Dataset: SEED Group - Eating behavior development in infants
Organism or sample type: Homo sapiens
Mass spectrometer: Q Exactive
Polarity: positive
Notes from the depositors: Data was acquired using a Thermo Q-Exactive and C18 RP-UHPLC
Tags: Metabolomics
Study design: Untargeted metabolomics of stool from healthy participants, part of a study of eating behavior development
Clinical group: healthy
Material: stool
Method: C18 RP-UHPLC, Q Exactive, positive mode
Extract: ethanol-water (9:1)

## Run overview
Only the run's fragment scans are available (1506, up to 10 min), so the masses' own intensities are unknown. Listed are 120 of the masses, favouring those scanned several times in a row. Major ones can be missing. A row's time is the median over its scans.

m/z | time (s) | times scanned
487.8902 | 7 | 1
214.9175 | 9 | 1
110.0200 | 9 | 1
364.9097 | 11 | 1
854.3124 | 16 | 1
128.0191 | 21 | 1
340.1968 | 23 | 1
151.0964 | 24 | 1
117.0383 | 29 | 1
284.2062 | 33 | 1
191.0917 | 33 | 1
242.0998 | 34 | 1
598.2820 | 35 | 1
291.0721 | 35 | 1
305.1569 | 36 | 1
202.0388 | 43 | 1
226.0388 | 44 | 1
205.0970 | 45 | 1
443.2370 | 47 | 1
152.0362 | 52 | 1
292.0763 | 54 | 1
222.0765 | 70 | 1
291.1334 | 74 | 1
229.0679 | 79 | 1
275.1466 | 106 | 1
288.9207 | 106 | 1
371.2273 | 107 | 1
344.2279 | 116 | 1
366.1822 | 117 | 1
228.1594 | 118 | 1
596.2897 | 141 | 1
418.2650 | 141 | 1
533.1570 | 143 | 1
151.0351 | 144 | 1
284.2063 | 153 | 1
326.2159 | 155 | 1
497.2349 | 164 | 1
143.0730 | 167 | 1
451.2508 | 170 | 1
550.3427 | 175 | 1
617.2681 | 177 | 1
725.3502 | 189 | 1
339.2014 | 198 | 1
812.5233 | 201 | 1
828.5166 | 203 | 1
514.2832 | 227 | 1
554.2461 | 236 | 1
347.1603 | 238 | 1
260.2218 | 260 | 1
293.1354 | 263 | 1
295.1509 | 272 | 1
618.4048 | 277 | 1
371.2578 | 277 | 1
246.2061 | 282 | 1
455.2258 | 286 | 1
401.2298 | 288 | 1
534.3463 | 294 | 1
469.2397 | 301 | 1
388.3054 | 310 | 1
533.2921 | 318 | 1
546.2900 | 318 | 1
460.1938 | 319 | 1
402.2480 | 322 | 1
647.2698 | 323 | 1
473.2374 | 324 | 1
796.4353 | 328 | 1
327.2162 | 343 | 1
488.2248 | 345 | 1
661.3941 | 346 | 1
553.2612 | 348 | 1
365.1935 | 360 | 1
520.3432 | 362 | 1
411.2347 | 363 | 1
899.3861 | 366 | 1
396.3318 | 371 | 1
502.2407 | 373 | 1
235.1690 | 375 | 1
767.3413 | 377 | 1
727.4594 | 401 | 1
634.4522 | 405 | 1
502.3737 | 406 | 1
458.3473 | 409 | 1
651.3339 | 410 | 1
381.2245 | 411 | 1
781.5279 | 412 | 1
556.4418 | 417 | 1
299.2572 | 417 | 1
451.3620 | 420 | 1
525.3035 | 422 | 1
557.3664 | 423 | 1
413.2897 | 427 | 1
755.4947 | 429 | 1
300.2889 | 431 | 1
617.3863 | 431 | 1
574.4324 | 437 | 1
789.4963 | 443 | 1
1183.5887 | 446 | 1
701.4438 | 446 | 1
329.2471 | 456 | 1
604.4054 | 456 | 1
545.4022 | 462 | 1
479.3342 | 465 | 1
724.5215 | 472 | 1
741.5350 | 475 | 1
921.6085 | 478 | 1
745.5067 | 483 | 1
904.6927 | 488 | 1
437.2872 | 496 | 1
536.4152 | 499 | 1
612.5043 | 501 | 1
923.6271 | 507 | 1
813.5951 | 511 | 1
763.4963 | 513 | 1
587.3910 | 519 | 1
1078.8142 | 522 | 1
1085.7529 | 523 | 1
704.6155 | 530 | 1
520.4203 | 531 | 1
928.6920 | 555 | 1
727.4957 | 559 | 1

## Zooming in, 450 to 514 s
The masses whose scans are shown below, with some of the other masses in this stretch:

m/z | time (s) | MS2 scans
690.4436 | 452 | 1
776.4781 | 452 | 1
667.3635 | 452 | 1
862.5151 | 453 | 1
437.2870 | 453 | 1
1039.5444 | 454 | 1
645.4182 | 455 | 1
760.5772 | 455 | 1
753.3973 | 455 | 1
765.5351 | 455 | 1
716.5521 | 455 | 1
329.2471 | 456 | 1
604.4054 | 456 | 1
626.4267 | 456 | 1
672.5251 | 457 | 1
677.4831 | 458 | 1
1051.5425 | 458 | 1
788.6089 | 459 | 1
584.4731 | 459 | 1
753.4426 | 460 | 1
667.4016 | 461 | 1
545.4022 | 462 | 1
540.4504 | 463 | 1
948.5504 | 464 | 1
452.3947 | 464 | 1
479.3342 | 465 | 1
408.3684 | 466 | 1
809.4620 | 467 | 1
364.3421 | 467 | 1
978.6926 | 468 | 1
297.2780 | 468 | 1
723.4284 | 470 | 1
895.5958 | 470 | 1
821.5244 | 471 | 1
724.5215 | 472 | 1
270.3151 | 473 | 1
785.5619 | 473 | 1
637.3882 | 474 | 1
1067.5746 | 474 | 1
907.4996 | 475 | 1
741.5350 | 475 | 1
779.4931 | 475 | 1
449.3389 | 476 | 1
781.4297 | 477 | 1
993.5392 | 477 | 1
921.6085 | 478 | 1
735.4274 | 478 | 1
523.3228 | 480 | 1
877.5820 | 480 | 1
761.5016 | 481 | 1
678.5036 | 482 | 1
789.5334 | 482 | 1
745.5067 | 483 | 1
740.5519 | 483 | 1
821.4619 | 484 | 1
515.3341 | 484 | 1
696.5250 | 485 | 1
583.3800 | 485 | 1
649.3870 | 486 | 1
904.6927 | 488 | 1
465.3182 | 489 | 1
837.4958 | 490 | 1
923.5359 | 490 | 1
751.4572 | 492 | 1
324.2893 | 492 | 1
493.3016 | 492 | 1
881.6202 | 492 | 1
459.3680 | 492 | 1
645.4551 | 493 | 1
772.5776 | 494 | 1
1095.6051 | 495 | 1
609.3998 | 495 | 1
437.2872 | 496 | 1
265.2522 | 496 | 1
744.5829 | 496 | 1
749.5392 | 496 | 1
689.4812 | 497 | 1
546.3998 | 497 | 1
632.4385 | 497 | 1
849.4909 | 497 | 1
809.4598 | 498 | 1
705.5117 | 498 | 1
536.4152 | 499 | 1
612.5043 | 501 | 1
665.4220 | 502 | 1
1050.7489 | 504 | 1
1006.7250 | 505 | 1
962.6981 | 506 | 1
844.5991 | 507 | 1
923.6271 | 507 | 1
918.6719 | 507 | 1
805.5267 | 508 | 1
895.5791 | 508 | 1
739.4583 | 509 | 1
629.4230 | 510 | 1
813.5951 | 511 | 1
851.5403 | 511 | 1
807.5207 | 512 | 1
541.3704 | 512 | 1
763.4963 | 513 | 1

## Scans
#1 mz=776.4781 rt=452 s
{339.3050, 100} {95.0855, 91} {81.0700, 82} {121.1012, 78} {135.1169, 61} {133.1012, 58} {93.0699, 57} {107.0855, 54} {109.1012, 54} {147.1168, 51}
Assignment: By mass alone: 135.1169 C10H15+, 107.0855 C8H11+, 95.0855 C7H11+, 93.0699 C7H9+, 81.0700 C6H9+.

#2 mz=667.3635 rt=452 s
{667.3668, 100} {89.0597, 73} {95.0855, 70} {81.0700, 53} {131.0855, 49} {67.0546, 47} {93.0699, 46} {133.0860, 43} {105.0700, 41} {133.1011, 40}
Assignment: Ranked ion formulas (unconfirmed): C30H55N2O14+, score 0.19. By mass alone: 131.0855 C10H11+, 95.0855 C7H11+, 89.0597 C4H9O2+, 81.0700 C6H9+, 67.0546 C5H7+.

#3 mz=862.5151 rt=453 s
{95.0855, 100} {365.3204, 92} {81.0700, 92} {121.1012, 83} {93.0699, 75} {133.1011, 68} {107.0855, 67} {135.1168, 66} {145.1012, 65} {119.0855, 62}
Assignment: Ion C43H76NO16+, likely [M+NH4]+ of C43H72O16; structure open. Estimated probability 0.81.

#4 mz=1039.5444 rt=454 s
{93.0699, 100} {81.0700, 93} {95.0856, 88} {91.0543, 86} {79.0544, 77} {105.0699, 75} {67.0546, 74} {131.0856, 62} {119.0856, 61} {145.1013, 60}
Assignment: By mass alone: 95.0856 C7H11+, 93.0699 C7H9+, 91.0543 C7H7+, 81.0700 C6H9+, 79.0544 C6H7+.

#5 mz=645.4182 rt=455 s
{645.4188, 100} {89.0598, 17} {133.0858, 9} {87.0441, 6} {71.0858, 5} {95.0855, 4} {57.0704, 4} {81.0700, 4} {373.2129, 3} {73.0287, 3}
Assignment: Ion C32H62NaO11+, likely [M+Na]+ of C32H62O11; structure open. This ion alone may not settle the call. Estimated probability 0.82.

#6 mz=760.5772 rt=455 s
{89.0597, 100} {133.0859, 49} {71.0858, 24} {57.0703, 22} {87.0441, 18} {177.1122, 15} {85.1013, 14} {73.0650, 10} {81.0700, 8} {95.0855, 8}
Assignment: [M+NH4]+ of C38H78O13; a weak lead is CCCCCCCCCCCCCCOCCOCCOCCOCCOCCOCCOCCOCCOCCOCCOCCOCCO or something close to it. Estimated probability 0.51. Likely class: Organooxygen compounds.
Candidates for C38H78O13 [M+NH4]+, with the chance of each: CCCCCCCCCCCCCCOCCOCCOCCOCCOCCOCCOCCOCCOCCOCCOCCOCCO (0.32); none of these (0.68)

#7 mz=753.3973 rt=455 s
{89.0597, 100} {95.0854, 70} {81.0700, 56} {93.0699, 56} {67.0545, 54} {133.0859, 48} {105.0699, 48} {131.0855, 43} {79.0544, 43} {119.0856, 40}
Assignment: By mass alone: 95.0854 C7H11+, 93.0699 C7H9+, 89.0597 C4H9O2+, 81.0700 C6H9+, 67.0545 C5H7+.

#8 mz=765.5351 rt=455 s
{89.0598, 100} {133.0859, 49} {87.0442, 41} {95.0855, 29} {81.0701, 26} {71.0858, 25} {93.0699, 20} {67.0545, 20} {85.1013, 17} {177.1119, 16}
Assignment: Comes out with scan 6, and the two masses fit one molecule, C38H78O13, as [M+NH4]+ there and [M+Na]+ here. [M+Na]+ of C38H78O13; a weak lead is CCCCCCCCCCCCCCOCCOCCOCCOCCOCCOCCOCCOCCOCCOCCOCCOCCO or something close to it. This ion alone may not settle the call. Estimated probability 0.50.

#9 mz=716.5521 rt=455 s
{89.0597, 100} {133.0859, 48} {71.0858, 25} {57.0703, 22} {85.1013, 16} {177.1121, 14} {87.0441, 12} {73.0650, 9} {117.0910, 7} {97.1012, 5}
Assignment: [M+NH4]+ of C36H74O12; a weak lead is CCCCCCCCCCCCCCOCCOCCOCCOCCOCCOCCOCCOCCOCCOCCOCCO or something close to it. Estimated probability 0.56. Likely class: Organooxygen compounds.

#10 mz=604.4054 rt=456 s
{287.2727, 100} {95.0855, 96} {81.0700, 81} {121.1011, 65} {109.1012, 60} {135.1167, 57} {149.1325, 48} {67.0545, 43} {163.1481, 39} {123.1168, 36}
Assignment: Peaks explained: 287.2727 C21H35+, 109.1012 C8H13+, 95.0855 C7H11+, 81.0700 C6H9+. Ion formula probably C31H58NO10+. Estimated probability 0.56.

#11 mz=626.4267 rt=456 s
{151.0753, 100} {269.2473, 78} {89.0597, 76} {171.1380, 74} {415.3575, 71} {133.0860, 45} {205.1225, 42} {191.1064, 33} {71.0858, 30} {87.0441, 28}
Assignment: Peaks explained: 269.2473 C17H33O2+, 151.0753 C9H11O2+. Ion formula probably C34H60NO9+. Estimated probability 0.63.

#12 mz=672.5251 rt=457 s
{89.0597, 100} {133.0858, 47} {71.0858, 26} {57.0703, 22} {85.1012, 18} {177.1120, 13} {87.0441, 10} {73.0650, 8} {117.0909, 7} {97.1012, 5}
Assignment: [M+NH4]+ of C34H70O11; a weak lead is CCCCCCCCCCCCCCOCCOCCOCCOCCOCCOCCOCCOCCOCCOCCO or something close to it. Estimated probability 0.59. Likely class: Organooxygen compounds.

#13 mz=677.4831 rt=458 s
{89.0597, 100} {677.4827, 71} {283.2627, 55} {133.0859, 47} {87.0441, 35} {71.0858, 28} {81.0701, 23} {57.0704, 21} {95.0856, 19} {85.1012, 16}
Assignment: Comes out with scan 12, and together they fit one molecule, C34H70O11, as [M+NH4]+ there and [M+Na]+ here. That would make the ion C34H70NaO11+.

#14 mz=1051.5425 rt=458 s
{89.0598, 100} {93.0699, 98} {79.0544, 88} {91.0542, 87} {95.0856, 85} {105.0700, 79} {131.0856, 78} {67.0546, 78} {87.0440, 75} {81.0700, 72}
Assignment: By mass alone: 95.0856 C7H11+, 93.0699 C7H9+, 91.0542 C7H7+, 89.0598 C4H9O2+, 79.0544 C6H7+.

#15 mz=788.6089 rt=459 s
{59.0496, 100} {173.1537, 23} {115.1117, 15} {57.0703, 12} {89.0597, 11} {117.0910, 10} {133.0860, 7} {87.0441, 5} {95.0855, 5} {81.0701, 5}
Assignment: Assigned product ions: 173.1537 C10H21O2+, 115.1117 C7H15O+, 59.0496 C3H7O+. Ion C40H86NO13+, likely [M+NH4]+ of C40H82O13; structure open. Estimated probability 0.84. Likely class: Organooxygen compounds.
Candidates for C40H82O13 [M+NH4]+, with the chance of each: CCCCOCC(C)OCC(C)OCC(C)OCC(C)OCC(C)OCC(C)OCC(C)OCC(C)OCC(C)OCC(C)OCC(C)OCC(C)O (0.40); CCCCOC(C)COC(C)COC(C)COC(C)COC(C)COC(C)COC(C)COC(C)COC(C)COC(C)COC(C)COC(C)CO (0.26); none of these (0.34)

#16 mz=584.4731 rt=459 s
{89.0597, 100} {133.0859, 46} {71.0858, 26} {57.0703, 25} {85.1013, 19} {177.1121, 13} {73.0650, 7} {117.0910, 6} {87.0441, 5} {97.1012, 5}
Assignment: [M+NH4]+ of C30H62O9; a weak lead is CCCCCCCCCCCCCCOCCOCCOCCOCCOCCOCCOCCOCCO or something close to it. Estimated probability 0.50. Likely class: Organooxygen compounds.

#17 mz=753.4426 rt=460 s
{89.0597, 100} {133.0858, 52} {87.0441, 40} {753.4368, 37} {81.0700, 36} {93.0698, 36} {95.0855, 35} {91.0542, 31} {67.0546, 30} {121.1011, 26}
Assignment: Ranked ion formulas (unconfirmed): C40H65O13+, score 0.54. If right, neutral C40H64O13, [M+H]+. By mass alone: 95.0855 C7H11+, 93.0698 C7H9+, 89.0597 C4H9O2+, 87.0441 C4H7O2+, 81.0700 C6H9+.

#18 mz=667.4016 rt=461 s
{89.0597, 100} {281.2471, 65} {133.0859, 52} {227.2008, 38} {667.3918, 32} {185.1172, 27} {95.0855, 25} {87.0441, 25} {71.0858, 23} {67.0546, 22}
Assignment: Ranked ion formulas (unconfirmed): C31H59N2O13+, score 0.11; C34H60NaO11+, score 0.08. By mass alone: 95.0855 C7H11+, 89.0597 C4H9O2+, 87.0441 C4H7O2+, 71.0858 C5H11+, 67.0546 C5H7+.

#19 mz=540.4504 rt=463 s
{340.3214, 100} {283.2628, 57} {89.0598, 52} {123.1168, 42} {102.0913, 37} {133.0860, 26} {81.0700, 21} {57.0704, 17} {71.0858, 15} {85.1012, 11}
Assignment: By mass alone: 123.1168 C9H15+, 102.0913 C5H12NO+, 89.0598 C4H9O2+, 81.0700 C6H9+, 57.0704 C4H9+.

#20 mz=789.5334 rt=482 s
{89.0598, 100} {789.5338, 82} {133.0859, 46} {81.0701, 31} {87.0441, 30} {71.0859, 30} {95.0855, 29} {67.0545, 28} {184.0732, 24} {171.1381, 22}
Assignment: Ion C40H78NaO13+, likely [M+Na]+ of C40H78O13; structure open. This ion alone may not settle the call. Estimated probability 0.91.

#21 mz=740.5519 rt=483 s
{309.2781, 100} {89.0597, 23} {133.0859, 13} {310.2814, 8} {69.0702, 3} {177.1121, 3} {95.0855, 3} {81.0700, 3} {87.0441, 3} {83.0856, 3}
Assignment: Ion C38H78NO12+, likely [M+NH4]+ of C38H74O12; structure open. Estimated probability 1.00. Likely class: Fatty Acyls.
Candidates for C38H74O12 [M+NH4]+, with the chance of each: CCCCCCCCC=CCCCCCCCC(=O)OCCOCCOCCOCCOCCOCCOCCOCCOCCOCCO (in silico) (0.22); none of these (0.78)

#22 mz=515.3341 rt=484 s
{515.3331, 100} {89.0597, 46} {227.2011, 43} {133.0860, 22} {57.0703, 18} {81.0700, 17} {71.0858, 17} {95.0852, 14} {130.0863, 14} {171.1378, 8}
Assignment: By mass alone: 95.0852 C7H11+, 89.0597 C4H9O2+, 81.0700 C6H9+, 71.0858 C5H11+, 57.0703 C4H9+.

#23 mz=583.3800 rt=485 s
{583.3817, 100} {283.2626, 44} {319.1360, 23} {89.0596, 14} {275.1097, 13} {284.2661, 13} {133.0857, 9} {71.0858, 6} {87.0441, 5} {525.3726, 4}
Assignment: Ion C30H56NaO9+, likely [M+Na]+ of C30H56O9; structure open. Estimated probability 0.94.
Candidates for C30H56O9 [M+Na]+, with the chance of each: CCCCCCCCC=CCCCCCCCC(=O)OCCOCCOCCOCCOCCOCC(=O)O (in silico) (0.21); none of these (0.79)

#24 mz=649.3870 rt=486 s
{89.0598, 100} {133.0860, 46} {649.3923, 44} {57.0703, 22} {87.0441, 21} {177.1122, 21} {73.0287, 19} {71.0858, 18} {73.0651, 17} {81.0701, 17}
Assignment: By mass alone: 89.0598 C4H9O2+, 87.0441 C4H7O2+, 73.0287 C3H5O2+, 71.0858 C5H11+, 57.0703 C4H9+.

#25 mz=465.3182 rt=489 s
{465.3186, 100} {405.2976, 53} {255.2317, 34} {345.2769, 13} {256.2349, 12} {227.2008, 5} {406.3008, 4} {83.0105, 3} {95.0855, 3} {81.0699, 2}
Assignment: Ion C25H46NaO6+, likely [M+Na]+ of C25H46O6; structure open. Estimated probability 0.95.

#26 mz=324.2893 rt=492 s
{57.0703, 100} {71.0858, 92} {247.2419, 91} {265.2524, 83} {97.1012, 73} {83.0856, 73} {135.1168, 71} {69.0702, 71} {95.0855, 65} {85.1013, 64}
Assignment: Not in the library, but it fragments like FA 18:1 amide offset by +42.0106 = +C2H2O. Ion C20H38NO2+, neutral C20H37NO2. Likely change: an acetyl group added. Treat the relationship as a lead only.

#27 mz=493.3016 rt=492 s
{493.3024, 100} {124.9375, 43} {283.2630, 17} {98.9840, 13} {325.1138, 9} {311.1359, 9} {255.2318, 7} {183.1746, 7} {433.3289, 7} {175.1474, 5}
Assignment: No annotation.

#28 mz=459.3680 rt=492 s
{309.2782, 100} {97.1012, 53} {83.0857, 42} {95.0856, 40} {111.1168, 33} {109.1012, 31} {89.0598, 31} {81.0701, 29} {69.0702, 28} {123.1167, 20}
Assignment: Peaks explained: 309.2782 C20H37O2+, 97.1012 C7H13+, 95.0856 C7H11+, 83.0857 C6H11+. A weak lead: FA 18:1 ester of tetraethylene glycol, C26H50O6, [M+H]+. Estimated probability 0.50.

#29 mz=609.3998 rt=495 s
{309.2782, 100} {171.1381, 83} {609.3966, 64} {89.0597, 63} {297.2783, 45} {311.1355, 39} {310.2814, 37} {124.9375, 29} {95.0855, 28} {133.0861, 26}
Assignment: Ranked ion formulas (unconfirmed): C34H57O9+, score 0.64. If right, neutral C34H56O9, [M+H]+. By mass alone: 171.1381 C10H19O2+, 95.0855 C7H11+, 89.0597 C4H9O2+.

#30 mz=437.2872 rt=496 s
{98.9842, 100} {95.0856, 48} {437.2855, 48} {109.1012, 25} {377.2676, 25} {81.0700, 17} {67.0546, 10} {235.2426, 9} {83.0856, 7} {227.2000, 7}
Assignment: Ion C23H42NaO6+, likely [M+Na]+ of C23H42O6; structure open. Estimated probability 0.95.

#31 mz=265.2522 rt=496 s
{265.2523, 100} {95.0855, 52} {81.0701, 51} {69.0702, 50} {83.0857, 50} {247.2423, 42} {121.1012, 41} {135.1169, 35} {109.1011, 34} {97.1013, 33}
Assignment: The ion is C18H33O+. Estimated probability 1.00. Likely class: Fatty Acyls.

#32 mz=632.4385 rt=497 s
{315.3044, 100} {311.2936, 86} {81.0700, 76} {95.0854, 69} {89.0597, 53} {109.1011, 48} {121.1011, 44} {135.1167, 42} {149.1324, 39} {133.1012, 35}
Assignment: Ranked ion formulas (unconfirmed): C33H62NO10+, score 0.16. By mass alone: 135.1167 C10H15+, 109.1011 C8H13+, 95.0854 C7H11+, 89.0597 C4H9O2+, 81.0700 C6H9+.

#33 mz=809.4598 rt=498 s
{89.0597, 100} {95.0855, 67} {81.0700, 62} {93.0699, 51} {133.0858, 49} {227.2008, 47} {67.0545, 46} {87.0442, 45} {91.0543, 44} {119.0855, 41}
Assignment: By mass alone: 95.0855 C7H11+, 93.0699 C7H9+, 89.0597 C4H9O2+, 81.0700 C6H9+, 67.0545 C5H7+.

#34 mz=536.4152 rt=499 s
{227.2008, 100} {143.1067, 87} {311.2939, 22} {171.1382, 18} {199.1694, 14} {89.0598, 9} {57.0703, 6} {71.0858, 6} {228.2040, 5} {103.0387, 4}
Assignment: [M+NH4]+ of C28H54O8; a weak lead is CCCCCCCCCCCC(=O)OCCOCCOCCOCCOCCOC(=O)CCCCC or something close to it. Estimated probability 0.67. Likely class: Glycerolipids.

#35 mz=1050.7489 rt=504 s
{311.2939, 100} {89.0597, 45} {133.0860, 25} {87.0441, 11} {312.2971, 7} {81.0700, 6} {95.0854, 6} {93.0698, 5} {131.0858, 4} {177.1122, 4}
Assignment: Fragment formulas: 311.2939 C20H39O2+, 89.0597 C4H9O2+, 87.0441 C4H7O2+, 81.0700 C6H9+. Ion C52H108NO19+, likely [M+NH4]+ of C52H104O19; structure open. Estimated probability 0.90.
Candidates for C52H104O19 [M+NH4]+, with the chance of each: CCCCCCCCCCCCCCCCCC(=O)OCCOCCOCCOCCOCCOCCOCCOCCOCCOCCOCCOCCOCCOCCOCCOCCOCCO (in silico) (0.19); none of these (0.81)

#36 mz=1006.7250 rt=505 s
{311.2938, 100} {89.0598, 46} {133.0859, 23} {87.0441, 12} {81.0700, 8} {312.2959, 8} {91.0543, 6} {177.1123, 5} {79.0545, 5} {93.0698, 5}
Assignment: Ion C50H104NO18+, likely [M+NH4]+ of C50H100O18; structure open. Estimated probability 0.90.
Candidates for C50H100O18 [M+NH4]+, with the chance of each: CCCCCCCCCCCCCCCCCC(=O)OCCOCCOCCOCCOCCOCCOCCOCCOCCOCCOCCOCCOCCOCCOCCOCCO (in silico) (0.16); none of these (0.84)

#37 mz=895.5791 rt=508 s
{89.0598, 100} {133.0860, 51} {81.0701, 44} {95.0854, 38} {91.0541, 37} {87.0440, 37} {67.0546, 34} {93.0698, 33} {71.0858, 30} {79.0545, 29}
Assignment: Ion formula probably C44H88KO15+. This ion alone may not settle the call. Estimated probability 0.55.

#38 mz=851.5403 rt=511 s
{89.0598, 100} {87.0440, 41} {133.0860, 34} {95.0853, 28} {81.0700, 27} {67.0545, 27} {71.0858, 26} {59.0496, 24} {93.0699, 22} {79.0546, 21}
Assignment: By mass alone: 95.0853 C7H11+, 89.0598 C4H9O2+, 87.0440 C4H7O2+, 81.0700 C6H9+, 67.0545 C5H7+.

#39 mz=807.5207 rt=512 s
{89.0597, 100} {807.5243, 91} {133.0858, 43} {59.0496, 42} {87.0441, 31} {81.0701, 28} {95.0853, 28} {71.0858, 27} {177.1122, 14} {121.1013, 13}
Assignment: By mass alone: 95.0853 C7H11+, 89.0597 C4H9O2+, 87.0441 C4H7O2+, 81.0701 C6H9+, 59.0496 C3H7O+.

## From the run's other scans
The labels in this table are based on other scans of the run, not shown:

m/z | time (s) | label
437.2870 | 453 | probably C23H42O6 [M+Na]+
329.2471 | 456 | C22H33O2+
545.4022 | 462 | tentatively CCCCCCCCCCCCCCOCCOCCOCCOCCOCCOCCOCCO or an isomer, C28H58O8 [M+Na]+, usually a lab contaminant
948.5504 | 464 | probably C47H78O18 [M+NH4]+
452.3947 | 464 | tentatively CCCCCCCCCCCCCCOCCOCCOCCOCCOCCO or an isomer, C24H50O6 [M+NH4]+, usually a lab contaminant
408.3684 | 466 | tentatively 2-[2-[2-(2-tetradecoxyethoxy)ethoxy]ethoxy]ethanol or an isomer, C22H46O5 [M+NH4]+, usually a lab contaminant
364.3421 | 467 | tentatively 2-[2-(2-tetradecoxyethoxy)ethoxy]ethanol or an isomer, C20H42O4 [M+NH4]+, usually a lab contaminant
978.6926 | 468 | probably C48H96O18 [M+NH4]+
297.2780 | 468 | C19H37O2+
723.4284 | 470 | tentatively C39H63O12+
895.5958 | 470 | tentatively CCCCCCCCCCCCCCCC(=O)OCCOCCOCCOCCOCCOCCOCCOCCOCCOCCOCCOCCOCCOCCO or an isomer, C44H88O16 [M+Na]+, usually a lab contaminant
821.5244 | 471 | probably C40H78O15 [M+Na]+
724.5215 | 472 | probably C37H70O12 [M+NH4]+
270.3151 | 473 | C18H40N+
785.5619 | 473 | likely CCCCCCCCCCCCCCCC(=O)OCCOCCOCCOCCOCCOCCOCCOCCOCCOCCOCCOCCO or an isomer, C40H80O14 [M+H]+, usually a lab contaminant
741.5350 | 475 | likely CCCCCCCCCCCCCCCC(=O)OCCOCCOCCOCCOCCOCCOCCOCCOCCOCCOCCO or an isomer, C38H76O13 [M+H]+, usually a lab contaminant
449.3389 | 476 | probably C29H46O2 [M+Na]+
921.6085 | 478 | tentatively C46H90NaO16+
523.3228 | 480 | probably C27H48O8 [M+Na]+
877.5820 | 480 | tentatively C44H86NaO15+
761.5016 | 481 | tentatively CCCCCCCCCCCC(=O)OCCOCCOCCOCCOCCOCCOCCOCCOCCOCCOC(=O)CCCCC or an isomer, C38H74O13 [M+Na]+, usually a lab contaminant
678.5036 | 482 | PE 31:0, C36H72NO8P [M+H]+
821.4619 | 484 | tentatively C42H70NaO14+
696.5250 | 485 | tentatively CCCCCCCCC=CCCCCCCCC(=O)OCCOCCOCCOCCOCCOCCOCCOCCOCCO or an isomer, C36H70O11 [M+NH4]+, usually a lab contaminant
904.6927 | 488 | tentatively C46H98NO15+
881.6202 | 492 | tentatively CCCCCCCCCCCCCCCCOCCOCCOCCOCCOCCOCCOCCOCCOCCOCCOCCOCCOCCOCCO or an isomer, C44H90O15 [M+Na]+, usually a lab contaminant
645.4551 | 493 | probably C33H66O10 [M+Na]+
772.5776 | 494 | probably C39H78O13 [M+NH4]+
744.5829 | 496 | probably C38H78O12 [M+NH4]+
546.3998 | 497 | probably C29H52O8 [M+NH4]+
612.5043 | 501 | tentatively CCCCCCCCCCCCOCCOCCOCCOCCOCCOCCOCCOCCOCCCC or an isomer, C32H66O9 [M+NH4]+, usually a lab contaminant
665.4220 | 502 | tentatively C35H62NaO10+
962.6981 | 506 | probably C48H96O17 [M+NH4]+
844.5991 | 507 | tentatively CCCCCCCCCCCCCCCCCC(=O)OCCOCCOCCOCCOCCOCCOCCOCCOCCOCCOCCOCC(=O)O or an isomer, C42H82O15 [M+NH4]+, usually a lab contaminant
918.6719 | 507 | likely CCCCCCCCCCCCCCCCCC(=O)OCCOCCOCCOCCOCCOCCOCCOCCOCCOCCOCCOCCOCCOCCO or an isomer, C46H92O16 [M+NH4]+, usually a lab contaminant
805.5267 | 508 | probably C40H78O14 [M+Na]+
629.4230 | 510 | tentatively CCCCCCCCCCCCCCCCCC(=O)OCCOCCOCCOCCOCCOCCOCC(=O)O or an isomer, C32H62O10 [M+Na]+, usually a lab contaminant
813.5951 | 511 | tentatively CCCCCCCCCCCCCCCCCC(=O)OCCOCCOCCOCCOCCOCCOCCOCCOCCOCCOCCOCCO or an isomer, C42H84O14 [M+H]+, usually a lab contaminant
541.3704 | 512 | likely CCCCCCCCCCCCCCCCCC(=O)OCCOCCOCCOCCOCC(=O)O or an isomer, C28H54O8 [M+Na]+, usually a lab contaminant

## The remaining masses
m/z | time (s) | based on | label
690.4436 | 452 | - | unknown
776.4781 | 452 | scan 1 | unknown
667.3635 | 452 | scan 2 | unknown
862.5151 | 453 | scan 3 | probably C43H72O16 [M+NH4]+
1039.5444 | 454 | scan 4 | unknown
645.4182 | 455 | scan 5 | probably C32H62O11 [M+Na]+
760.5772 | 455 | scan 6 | tentatively CCCCCCCCCCCCCCOCCOCCOCCOCCOCCOCCOCCOCCOCCOCCOCCOCCO or an isomer, C38H78O13 [M+NH4]+, usually a lab contaminant
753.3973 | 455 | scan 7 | unknown
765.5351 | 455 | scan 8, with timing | probably [M+Na]+ of the molecule that gives 760.5772 (C38H78O13), usually a lab contaminant
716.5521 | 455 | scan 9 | tentatively CCCCCCCCCCCCCCOCCOCCOCCOCCOCCOCCOCCOCCOCCOCCOCCO or an isomer, C36H74O12 [M+NH4]+, usually a lab contaminant
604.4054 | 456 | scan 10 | tentatively C31H58NO10+
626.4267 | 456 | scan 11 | tentatively C34H60NO9+
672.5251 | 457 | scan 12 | tentatively CCCCCCCCCCCCCCOCCOCCOCCOCCOCCOCCOCCOCCOCCOCCO or an isomer, C34H70O11 [M+NH4]+, usually a lab contaminant
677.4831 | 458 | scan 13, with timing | probably [M+Na]+ of the molecule that gives 672.5251 (C34H70O11), usually a lab contaminant
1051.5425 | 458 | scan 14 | unknown
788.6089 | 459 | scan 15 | probably C40H82O13 [M+NH4]+
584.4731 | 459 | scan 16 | tentatively CCCCCCCCCCCCCCOCCOCCOCCOCCOCCOCCOCCOCCO or an isomer, C30H62O9 [M+NH4]+, usually a lab contaminant
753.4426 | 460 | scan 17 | unknown
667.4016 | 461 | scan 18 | unknown
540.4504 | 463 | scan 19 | unknown
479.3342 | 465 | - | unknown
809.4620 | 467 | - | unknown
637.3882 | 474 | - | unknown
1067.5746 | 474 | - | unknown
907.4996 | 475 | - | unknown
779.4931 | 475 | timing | probably [M+K]+ of the molecule that gives 741.5350 (C38H76O13), usually a lab contaminant
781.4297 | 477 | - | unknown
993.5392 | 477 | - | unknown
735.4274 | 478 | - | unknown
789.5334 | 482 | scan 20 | probably C40H78O13 [M+Na]+
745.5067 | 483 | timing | probably [M+Na]+ of the molecule that gives 740.5519 (C38H74O12)
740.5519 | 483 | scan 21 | probably C38H74O12 [M+NH4]+
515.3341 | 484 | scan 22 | unknown
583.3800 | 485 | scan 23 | probably C30H56O9 [M+Na]+
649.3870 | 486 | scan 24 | unknown
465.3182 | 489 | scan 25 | probably C25H46O6 [M+Na]+
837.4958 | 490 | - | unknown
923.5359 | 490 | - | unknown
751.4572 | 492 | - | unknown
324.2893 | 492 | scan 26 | C20H38NO2+
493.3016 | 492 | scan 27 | unknown
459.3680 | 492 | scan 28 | tentatively FA 18:1 ester of tetraethylene glycol, C26H50O6 [M+H]+, usually a lab contaminant
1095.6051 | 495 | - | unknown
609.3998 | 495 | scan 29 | unknown
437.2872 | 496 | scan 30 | probably C23H42O6 [M+Na]+
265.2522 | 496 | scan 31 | C18H33O+
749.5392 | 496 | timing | probably [M+Na]+ of the molecule that gives 744.5829 (C38H78O12)
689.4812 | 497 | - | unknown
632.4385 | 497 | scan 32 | unknown
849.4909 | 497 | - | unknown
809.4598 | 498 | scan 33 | unknown
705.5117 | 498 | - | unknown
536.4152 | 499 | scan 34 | tentatively CCCCCCCCCCCC(=O)OCCOCCOCCOCCOCCOC(=O)CCCCC or an isomer, C28H54O8 [M+NH4]+, usually a lab contaminant
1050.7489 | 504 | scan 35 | probably C52H104O19 [M+NH4]+
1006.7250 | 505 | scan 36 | probably C50H100O18 [M+NH4]+
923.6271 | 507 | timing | probably [M+Na]+ of the molecule that gives 918.6719 (C46H92O16), usually a lab contaminant
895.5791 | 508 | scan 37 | tentatively C44H88KO15+
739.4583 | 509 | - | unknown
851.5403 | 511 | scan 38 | unknown
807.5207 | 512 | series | likely an ethoxylated polymer, one of a series 44.026 Da apart in neutral mass
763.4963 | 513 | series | likely an ethoxylated polymer, one of a series 44.026 Da apart in neutral mass

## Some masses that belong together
- At 455 s, 2 masses probably come from one molecule, tentatively CCCCCCCCCCCCCCOCCOCCOCCOCCOCCOCCOCCOCCOCCOCCOCCOCCO or an isomer (C38H78O13), usually a lab contaminant: 760.5772 [M+NH4]+ and 765.5351 [M+Na]+.
- At 457 s, 2 masses probably come from one molecule, tentatively CCCCCCCCCCCCCCOCCOCCOCCOCCOCCOCCOCCOCCOCCOCCO or an isomer (C34H70O11), usually a lab contaminant: 672.5251 [M+NH4]+ and 677.4831 [M+Na]+.
- At 475 s, 2 masses probably come from one molecule, likely CCCCCCCCCCCCCCCC(=O)OCCOCCOCCOCCOCCOCCOCCOCCOCCOCCOCCO or an isomer (C38H76O13), usually a lab contaminant: 741.5350 [M+H]+ and 779.4931 [M+K]+.
- At 483 s, 2 masses probably come from one molecule, C38H74O12: 740.5519 [M+NH4]+ and 745.5067 [M+Na]+.
- At 496 s, 2 masses probably come from one molecule, C38H78O12: 744.5829 [M+NH4]+ and 749.5392 [M+Na]+.
- At 507 s, 2 masses probably come from one molecule, likely CCCCCCCCCCCCCCCCCC(=O)OCCOCCOCCOCCOCCOCCOCCOCCOCCOCCOCCOCCOCCOCCO or an isomer (C46H92O16), usually a lab contaminant: 918.6719 [M+NH4]+ and 923.6271 [M+Na]+.